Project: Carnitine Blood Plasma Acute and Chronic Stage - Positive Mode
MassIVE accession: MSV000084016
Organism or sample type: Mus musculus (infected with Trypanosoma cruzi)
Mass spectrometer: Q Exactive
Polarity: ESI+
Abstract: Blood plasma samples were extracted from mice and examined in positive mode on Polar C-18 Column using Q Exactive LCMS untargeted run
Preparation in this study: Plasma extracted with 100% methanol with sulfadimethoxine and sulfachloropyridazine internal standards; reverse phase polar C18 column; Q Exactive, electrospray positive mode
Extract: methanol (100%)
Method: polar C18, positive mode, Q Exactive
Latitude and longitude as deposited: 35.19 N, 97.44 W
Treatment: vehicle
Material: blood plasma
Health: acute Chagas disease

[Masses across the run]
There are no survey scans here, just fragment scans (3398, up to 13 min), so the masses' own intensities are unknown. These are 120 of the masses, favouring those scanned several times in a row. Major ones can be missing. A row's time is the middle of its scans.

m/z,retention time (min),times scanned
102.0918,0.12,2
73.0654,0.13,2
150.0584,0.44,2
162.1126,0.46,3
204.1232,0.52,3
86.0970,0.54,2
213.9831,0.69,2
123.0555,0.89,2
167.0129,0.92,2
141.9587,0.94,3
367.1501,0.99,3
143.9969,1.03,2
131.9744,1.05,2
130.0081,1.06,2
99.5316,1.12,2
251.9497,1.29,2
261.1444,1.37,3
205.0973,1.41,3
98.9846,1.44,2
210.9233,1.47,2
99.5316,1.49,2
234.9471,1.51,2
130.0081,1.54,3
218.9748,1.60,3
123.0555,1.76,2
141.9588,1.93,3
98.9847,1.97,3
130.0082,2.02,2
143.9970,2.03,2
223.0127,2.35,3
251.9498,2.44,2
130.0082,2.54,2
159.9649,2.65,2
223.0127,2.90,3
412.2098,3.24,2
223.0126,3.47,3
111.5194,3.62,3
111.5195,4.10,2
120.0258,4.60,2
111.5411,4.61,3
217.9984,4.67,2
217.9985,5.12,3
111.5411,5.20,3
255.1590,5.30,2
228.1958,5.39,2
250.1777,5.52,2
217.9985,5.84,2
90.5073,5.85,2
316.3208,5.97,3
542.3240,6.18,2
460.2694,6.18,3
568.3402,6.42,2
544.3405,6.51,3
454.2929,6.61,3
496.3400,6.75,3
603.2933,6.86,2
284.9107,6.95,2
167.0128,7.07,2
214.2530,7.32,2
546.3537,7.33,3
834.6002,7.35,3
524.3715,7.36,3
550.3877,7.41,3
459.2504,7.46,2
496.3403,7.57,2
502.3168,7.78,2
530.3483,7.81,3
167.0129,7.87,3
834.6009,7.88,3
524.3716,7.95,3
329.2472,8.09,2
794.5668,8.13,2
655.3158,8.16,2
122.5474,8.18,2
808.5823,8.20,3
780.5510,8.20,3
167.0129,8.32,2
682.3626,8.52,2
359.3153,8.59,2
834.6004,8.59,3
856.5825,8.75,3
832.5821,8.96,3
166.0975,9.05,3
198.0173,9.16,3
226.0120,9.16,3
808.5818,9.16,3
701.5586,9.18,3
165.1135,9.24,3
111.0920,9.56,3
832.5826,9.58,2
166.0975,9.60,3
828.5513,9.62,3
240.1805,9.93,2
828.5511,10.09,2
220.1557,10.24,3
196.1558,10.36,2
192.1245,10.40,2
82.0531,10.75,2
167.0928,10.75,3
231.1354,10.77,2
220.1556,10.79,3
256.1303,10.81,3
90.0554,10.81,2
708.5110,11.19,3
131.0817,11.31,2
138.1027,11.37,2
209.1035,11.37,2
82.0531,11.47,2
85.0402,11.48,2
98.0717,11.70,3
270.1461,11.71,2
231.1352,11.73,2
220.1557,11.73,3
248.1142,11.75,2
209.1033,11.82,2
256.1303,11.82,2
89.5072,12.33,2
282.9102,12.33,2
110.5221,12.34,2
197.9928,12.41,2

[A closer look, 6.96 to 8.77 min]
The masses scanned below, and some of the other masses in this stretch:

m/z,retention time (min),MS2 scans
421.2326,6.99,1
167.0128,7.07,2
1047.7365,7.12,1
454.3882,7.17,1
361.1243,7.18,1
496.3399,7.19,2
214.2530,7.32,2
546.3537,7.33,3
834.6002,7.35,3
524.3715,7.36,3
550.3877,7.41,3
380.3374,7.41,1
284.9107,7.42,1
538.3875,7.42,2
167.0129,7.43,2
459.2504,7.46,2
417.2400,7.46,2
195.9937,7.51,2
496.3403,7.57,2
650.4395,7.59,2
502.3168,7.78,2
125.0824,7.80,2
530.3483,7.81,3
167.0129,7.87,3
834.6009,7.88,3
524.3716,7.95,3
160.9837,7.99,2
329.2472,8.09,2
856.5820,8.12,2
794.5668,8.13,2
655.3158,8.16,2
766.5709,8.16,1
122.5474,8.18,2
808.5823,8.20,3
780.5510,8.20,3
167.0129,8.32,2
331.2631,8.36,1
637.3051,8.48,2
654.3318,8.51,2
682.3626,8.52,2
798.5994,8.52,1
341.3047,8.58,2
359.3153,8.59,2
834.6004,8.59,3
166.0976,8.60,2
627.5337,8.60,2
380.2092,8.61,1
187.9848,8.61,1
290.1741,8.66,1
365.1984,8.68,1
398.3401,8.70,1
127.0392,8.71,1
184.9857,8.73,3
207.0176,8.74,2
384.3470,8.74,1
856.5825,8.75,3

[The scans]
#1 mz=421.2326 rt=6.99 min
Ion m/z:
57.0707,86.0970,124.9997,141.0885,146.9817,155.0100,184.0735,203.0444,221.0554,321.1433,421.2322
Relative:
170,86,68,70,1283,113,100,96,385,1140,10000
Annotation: C18H39NaO7P+; most likely C18H39O7P as [M+Na]+. No structure assigned. Estimated probability 0.99.
Structure candidates for C18H39O7P [M+Na]+, most likely first:
Tri(butoxyethyl)phosphate, CCCCOCCOP(=O)(OCCOCCCC)OCCOCCCC, p=0.17
none of these, p=0.83
Assigned peaks:
57.0707 C4H9+
141.0885 C6H14NaO2+
146.9817 C2H5NaO4P+
203.0444 C6H13NaO4P+
221.0554 C6H15NaO5P+
321.1433 C12H27NaO6P+
421.2322 C18H39NaO7P+ (precursor)

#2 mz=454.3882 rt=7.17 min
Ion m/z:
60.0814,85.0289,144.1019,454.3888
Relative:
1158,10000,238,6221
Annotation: Ion formula C27H52NO4+; adduct and structure open. Estimated probability 1.00.
Assigned peaks:
60.0814 C3H10N+
85.0289 C4H5O2+
454.3888 C27H52NO4+ (precursor)

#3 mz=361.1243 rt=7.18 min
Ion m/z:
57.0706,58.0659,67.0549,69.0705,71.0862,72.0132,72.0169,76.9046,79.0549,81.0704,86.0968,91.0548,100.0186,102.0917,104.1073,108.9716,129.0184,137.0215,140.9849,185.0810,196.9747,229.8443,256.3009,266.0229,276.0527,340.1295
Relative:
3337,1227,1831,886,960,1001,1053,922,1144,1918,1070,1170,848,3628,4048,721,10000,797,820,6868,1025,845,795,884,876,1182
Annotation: Formula candidates: C14H21N2O9+ 0.71. The first would be C14H20N2O9 as [M+H]+. Assuming C14H21N2O9+: assigned ions: 185.0810 C9H13O4+, 129.0184 C5H5O4+, 104.1073 C5H14NO+, 102.0917 C5H12NO+, 91.0548 C7H7+, 86.0968 C5H12N+, 81.0704 C6H9+, 79.0549 C6H7+, 71.0862 C5H11+, 69.0705 C5H9+, 67.0549 C5H7+, 58.0659 C3H8N+, 57.0706 C4H9+.

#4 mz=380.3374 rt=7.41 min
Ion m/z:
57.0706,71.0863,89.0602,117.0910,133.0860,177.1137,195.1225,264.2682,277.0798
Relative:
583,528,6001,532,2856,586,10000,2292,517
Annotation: Ion formula C20H46NO5+; adduct and structure open. Estimated probability 0.99. Class: Organooxygen compounds.
Assigned peaks:
57.0706 C4H9+
71.0863 C5H11+
117.0910 C6H13O2+
195.1225 C8H19O5+
264.2682 C18H34N+

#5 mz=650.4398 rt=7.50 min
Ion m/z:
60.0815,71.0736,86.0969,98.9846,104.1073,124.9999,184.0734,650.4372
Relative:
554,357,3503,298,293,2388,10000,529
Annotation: Likely the lipid PC 25:1;O (C33H65NO9P, [M]+). Estimated probability 0.70.
Assigned peaks:
60.0815 C3H10N+
86.0969 C5H12N+
124.9999 C2H6O4P+
184.0734 C5H15NO4P+
650.4372 C33H65NO9P+ (precursor)

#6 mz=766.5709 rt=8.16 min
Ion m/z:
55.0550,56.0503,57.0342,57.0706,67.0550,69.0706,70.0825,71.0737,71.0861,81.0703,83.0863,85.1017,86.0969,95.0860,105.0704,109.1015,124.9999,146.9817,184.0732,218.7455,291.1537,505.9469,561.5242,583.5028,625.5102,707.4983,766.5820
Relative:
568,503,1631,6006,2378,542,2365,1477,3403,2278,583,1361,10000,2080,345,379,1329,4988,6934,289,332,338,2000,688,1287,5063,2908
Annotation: Tentative composition C44H81NO7P+. Estimated probability 0.79.
Assigned peaks:
55.0550 C4H7+
56.0503 C3H6N+
57.0342 C3H5O+
57.0706 C4H9+
67.0550 C5H7+
69.0706 C5H9+
71.0861 C5H11+
81.0703 C6H9+
83.0863 C6H11+
85.1017 C6H13+
86.0969 C5H12N+
95.0860 C7H11+
124.9999 C2H6O4P+
184.0732 C5H15NO4P+
561.5242 C37H69O3+
766.5820 C44H81NO7P+ (precursor)

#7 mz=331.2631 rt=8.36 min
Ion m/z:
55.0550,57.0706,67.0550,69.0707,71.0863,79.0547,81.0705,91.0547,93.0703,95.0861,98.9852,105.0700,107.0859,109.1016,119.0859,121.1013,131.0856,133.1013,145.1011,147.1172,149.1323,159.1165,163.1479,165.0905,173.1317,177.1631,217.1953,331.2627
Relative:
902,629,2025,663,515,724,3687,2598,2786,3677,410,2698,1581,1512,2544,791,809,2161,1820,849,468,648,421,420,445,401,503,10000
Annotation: Ion formula C22H35O2+; adduct and structure open. Estimated probability 1.00.
Assigned peaks:
55.0550 C4H7+
57.0706 C4H9+
67.0550 C5H7+
69.0707 C5H9+
71.0863 C5H11+
79.0547 C6H7+
81.0705 C6H9+
91.0547 C7H7+
93.0703 C7H9+
95.0861 C7H11+
105.0700 C8H9+
107.0859 C8H11+
109.1016 C8H13+
119.0859 C9H11+
121.1013 C9H13+
131.0856 C10H11+
133.1013 C10H13+
145.1011 C11H13+
147.1172 C11H15+
149.1323 C11H17+
159.1165 C12H15+
163.1479 C12H19+
165.0905 C10H13O2+
217.1953 C16H25+
331.2627 C22H35O2+ (precursor)

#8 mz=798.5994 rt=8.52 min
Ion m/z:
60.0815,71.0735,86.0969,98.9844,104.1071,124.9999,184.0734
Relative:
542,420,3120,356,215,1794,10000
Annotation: Ion formula C45H85NO8P+; adduct and structure open. Estimated probability 0.99.
Assigned peaks:
60.0815 C3H10N+
86.0969 C5H12N+
124.9999 C2H6O4P+
184.0734 C5H15NO4P+

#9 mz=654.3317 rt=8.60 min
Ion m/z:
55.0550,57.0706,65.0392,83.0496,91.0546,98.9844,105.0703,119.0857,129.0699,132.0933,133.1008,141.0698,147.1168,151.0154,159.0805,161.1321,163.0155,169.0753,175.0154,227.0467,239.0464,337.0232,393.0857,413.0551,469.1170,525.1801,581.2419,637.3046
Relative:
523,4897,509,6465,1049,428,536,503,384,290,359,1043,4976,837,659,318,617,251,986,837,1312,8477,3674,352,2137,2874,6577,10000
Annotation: Tentatively CC(C)(C)c1ccc(OP2(=O)OCC3(CO2)COP(=O)(Oc2ccc(C(C)(C)C)cc2C(C)(C)C)OC3)c(C(C)(C)C)c1 (C33H50O8P2, [M+NH4]+). Estimated probability 0.51.
Structure candidates for C33H50O8P2 [M+NH4]+, most likely first:
CC(C)(C)c1ccc(OP2(=O)OCC3(CO2)COP(=O)(Oc2ccc(C(C)(C)C)cc2C(C)(C)C)OC3)c(C(C)(C)C)c1, p=0.51
none of these, p=0.49
Assigned peaks:
55.0550 C4H7+
57.0706 C4H9+
65.0392 C5H5+
83.0496 C5H7O+
91.0546 C7H7+
98.9844 H4O4P+
105.0703 C8H9+
119.0857 C9H11+
141.0698 C11H9+
147.1168 C11H15+
151.0154 C4H8O4P+
159.0805 C11H11O+
163.0155 C5H8O4P+
175.0154 C6H8O4P+
227.0467 C10H12O4P+
239.0464 C11H12O4P+
393.0857 C15H23O8P2+
469.1170 C21H27O8P2+
525.1801 C25H35O8P2+
581.2419 C29H43O8P2+ loss of C4H11N
637.3046 C33H51O8P2+ loss of NH3

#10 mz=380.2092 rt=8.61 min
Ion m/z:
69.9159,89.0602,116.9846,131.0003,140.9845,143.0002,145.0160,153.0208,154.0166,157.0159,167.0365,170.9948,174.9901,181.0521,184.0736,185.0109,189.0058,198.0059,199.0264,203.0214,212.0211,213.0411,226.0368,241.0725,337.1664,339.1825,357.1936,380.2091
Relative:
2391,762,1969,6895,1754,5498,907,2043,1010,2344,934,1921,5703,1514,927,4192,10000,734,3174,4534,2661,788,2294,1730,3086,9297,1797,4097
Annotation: Reads as metal adduct ion. Estimated probability 0.65.

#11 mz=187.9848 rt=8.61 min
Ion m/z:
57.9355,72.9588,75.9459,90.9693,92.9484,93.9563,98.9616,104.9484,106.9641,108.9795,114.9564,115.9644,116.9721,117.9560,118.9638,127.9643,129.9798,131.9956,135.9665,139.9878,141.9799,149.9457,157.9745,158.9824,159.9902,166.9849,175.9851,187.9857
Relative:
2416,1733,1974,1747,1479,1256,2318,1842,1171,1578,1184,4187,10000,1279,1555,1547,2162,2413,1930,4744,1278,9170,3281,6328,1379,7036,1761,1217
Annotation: Reads as inorganic or metal-containing ion. Estimated probability 0.80.

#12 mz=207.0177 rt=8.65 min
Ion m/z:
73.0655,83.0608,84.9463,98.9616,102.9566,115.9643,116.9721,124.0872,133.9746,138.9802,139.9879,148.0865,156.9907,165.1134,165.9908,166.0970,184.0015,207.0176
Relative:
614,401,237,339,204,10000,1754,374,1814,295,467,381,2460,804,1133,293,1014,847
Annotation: Reads as inorganic or metal-containing ion. Estimated probability 0.80.

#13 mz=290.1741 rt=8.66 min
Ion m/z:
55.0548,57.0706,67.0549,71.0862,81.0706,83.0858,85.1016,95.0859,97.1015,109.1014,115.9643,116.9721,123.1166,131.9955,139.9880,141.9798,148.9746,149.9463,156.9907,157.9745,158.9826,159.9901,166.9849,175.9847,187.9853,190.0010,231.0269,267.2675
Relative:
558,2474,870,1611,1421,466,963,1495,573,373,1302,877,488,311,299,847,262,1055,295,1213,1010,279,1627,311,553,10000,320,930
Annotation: Low-mass fragments fit 97.1015 C7H13+, 95.0859 C7H11+, 85.1016 C6H13+, 81.0706 C6H9+, 71.0862 C5H11+, 67.0549 C5H7+, 57.0706 C4H9+, 55.0548 C4H7+.

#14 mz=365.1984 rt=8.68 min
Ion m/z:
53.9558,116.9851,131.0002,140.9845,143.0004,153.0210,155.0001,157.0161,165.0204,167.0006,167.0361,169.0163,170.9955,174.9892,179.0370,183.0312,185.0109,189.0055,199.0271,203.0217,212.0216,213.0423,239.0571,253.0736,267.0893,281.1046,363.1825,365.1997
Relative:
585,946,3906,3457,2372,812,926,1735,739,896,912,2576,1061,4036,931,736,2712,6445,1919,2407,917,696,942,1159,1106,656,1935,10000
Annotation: Reads as metal adduct ion. Estimated probability 0.74.

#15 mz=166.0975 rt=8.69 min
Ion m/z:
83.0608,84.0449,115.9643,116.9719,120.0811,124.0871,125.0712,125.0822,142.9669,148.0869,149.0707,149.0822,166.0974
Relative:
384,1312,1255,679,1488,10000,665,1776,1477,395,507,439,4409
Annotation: C8H12N3O+; most likely C8H11N3O as [M+H]+. No structure assigned. Estimated probability 0.83.
Assigned peaks:
84.0449 C4H6NO+ loss of C4H6N2
124.0871 C6H10N3+ loss of C2H2O
125.0712 C6H9N2O+ loss of C2H3N
149.0707 C8H9N2O+ loss of NH3
166.0974 C8H12N3O+ (precursor)

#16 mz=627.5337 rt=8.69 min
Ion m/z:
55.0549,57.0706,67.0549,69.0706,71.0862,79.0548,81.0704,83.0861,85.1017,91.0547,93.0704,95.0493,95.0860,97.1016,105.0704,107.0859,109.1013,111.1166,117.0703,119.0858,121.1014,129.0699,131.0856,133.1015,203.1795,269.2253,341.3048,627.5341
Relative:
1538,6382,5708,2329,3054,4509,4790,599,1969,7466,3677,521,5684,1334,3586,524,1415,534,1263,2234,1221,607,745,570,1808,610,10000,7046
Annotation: Tentative composition C41H71O4+. Estimated probability 0.51.
Assigned peaks:
55.0549 C4H7+
57.0706 C4H9+
67.0549 C5H7+
69.0706 C5H9+
71.0862 C5H11+
79.0548 C6H7+
81.0704 C6H9+
83.0861 C6H11+
85.1017 C6H13+
91.0547 C7H7+
93.0704 C7H9+
95.0493 C6H7O+
95.0860 C7H11+
97.1016 C7H13+
105.0704 C8H9+
107.0859 C8H11+
109.1013 C8H13+
111.1166 C8H15+
117.0703 C9H9+
119.0858 C9H11+
121.1014 C9H13+
129.0699 C10H9+
131.0856 C10H11+
133.1015 C10H13+
203.1795 C15H23+
341.3048 C21H41O3+
627.5341 C41H71O4+ (precursor)

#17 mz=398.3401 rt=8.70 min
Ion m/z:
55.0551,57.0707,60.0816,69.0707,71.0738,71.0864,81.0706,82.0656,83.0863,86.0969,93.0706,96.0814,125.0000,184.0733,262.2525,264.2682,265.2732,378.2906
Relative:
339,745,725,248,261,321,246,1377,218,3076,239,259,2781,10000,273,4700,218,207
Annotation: Low-mass fragments fit 86.0969 C5H12N+, 82.0656 C5H8N+, 60.0816 C3H10N+, 57.0707 C4H9+.

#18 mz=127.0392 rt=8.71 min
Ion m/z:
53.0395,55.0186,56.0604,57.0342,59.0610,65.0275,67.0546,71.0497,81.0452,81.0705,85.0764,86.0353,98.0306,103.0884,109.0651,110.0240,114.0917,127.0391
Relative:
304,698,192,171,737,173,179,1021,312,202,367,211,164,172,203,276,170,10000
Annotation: Tentative composition C6H7O3+.

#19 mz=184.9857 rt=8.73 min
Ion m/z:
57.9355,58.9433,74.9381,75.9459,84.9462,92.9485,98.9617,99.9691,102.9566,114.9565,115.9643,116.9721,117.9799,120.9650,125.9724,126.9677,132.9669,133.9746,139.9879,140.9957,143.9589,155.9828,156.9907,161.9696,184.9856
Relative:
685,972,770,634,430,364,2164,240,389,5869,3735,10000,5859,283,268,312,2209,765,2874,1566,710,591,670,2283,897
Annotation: Reads as inorganic or metal-containing ion. Estimated probability 0.80.

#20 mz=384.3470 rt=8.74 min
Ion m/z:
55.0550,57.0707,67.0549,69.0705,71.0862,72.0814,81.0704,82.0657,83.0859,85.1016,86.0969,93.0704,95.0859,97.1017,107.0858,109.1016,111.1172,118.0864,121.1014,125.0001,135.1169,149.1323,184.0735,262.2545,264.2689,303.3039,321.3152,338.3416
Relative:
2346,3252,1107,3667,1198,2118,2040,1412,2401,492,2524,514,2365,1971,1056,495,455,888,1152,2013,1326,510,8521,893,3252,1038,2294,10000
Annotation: Mass differences fit CH2O2 to 338.3416. Low-mass fragments fit 149.1323 C11H17+, 135.1169 C10H15+, 121.1014 C9H13+, 118.0864 C5H12NO2+, 107.0858 C8H11+, 97.1017 C7H13+, 95.0859 C7H11+, 93.0704 C7H9+, 86.0969 C5H12N+, 83.0859 C6H11+, 82.0657 C5H8N+, 81.0704 C6H9+, 72.0814 C4H10N+, 71.0862 C5H11+, 69.0705 C5H9+, 67.0549 C5H7+, 57.0707 C4H9+, 55.0550 C4H7+.

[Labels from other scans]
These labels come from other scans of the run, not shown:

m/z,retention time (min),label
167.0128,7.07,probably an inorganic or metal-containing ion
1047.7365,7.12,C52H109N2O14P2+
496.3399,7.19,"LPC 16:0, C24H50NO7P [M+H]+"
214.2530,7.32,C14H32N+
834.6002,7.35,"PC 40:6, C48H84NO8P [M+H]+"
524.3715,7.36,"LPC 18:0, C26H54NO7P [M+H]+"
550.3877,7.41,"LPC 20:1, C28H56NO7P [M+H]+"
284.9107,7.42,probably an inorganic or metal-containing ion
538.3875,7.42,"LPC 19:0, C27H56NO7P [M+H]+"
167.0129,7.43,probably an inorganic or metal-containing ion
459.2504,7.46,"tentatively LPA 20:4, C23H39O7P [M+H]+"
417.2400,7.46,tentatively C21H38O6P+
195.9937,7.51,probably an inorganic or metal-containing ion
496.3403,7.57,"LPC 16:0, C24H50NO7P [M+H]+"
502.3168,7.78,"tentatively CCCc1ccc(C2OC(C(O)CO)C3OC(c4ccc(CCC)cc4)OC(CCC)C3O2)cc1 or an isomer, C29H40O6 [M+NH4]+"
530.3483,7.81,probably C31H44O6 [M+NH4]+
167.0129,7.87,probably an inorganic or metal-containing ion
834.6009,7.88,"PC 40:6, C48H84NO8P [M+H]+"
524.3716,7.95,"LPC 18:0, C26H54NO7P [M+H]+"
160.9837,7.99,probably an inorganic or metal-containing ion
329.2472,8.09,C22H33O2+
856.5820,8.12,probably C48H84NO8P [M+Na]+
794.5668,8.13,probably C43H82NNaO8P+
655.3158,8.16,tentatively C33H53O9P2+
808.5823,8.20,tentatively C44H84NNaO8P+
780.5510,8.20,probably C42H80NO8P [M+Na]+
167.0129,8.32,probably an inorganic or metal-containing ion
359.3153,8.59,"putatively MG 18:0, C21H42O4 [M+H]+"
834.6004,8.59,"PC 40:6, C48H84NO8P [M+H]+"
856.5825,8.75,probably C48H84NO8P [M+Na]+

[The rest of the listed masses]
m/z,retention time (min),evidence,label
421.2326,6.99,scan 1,probably C18H39O7P [M+Na]+
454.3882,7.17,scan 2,C27H52NO4+
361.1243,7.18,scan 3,unknown
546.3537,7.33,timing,probably [M+Na]+ of the molecule that gives 524.3715 (LPC 18:0)
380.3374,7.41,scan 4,C20H46NO5+
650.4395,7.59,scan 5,"likely PC 25:1;O, C33H65NO9P [M]+"
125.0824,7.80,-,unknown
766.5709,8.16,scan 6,tentatively C44H81NO7P+
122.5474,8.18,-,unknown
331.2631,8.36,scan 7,C22H35O2+
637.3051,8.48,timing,"probably [M+H]+ of the molecule that gives 654.3318 (C33H50O8P2), usually a lab contaminant"
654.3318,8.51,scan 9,"tentatively CC(C)(C)c1ccc(OP2(=O)OCC3(CO2)COP(=O)(Oc2ccc(C(C)(C)C)cc2C(C)(C)C)OC3)c(C(C)(C)C)c1, C33H50O8P2 [M+NH4]+, usually a lab contaminant"
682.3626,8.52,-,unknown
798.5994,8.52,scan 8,C45H85NO8P+
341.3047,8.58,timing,probably [M+H-H2O]+ of the molecule that gives 359.3153 (putatively MG 18:0)
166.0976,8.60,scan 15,probably C8H11N3O [M+H]+
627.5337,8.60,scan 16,tentatively C41H71O4+
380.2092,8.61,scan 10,probably a metal adduct ion
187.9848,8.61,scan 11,probably an inorganic or metal-containing ion
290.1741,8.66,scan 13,unknown
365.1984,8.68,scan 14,probably a metal adduct ion
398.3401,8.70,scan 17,unknown
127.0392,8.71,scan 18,tentatively C6H7O3+
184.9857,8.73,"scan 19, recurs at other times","probably an inorganic or metal-containing ion (perhaps background, or a peak's tail)"
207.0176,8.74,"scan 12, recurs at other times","probably an inorganic or metal-containing ion (perhaps background, or a peak's tail)"
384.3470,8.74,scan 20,unknown

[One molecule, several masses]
- At 7.36 min, 2 masses probably come from one molecule, LPC 18:0 (C26H54NO7P): 524.3715 [M+H]+ and 546.3537 [M+Na]+.
- At 8.51 min, 2 masses probably come from one molecule, tentatively CC(C)(C)c1ccc(OP2(=O)OCC3(CO2)COP(=O)(Oc2ccc(C(C)(C)C)cc2C(C)(C)C)OC3)c(C(C)(C)C)c1 (C33H50O8P2), usually a lab contaminant: 654.3318 [M+NH4]+ and 637.3051 [M+H]+.
- At 8.59 min, 2 masses probably come from one molecule, putatively MG 18:0 (C21H42O4): 359.3153 [M+H]+ and 341.3047 [M+H-H2O]+.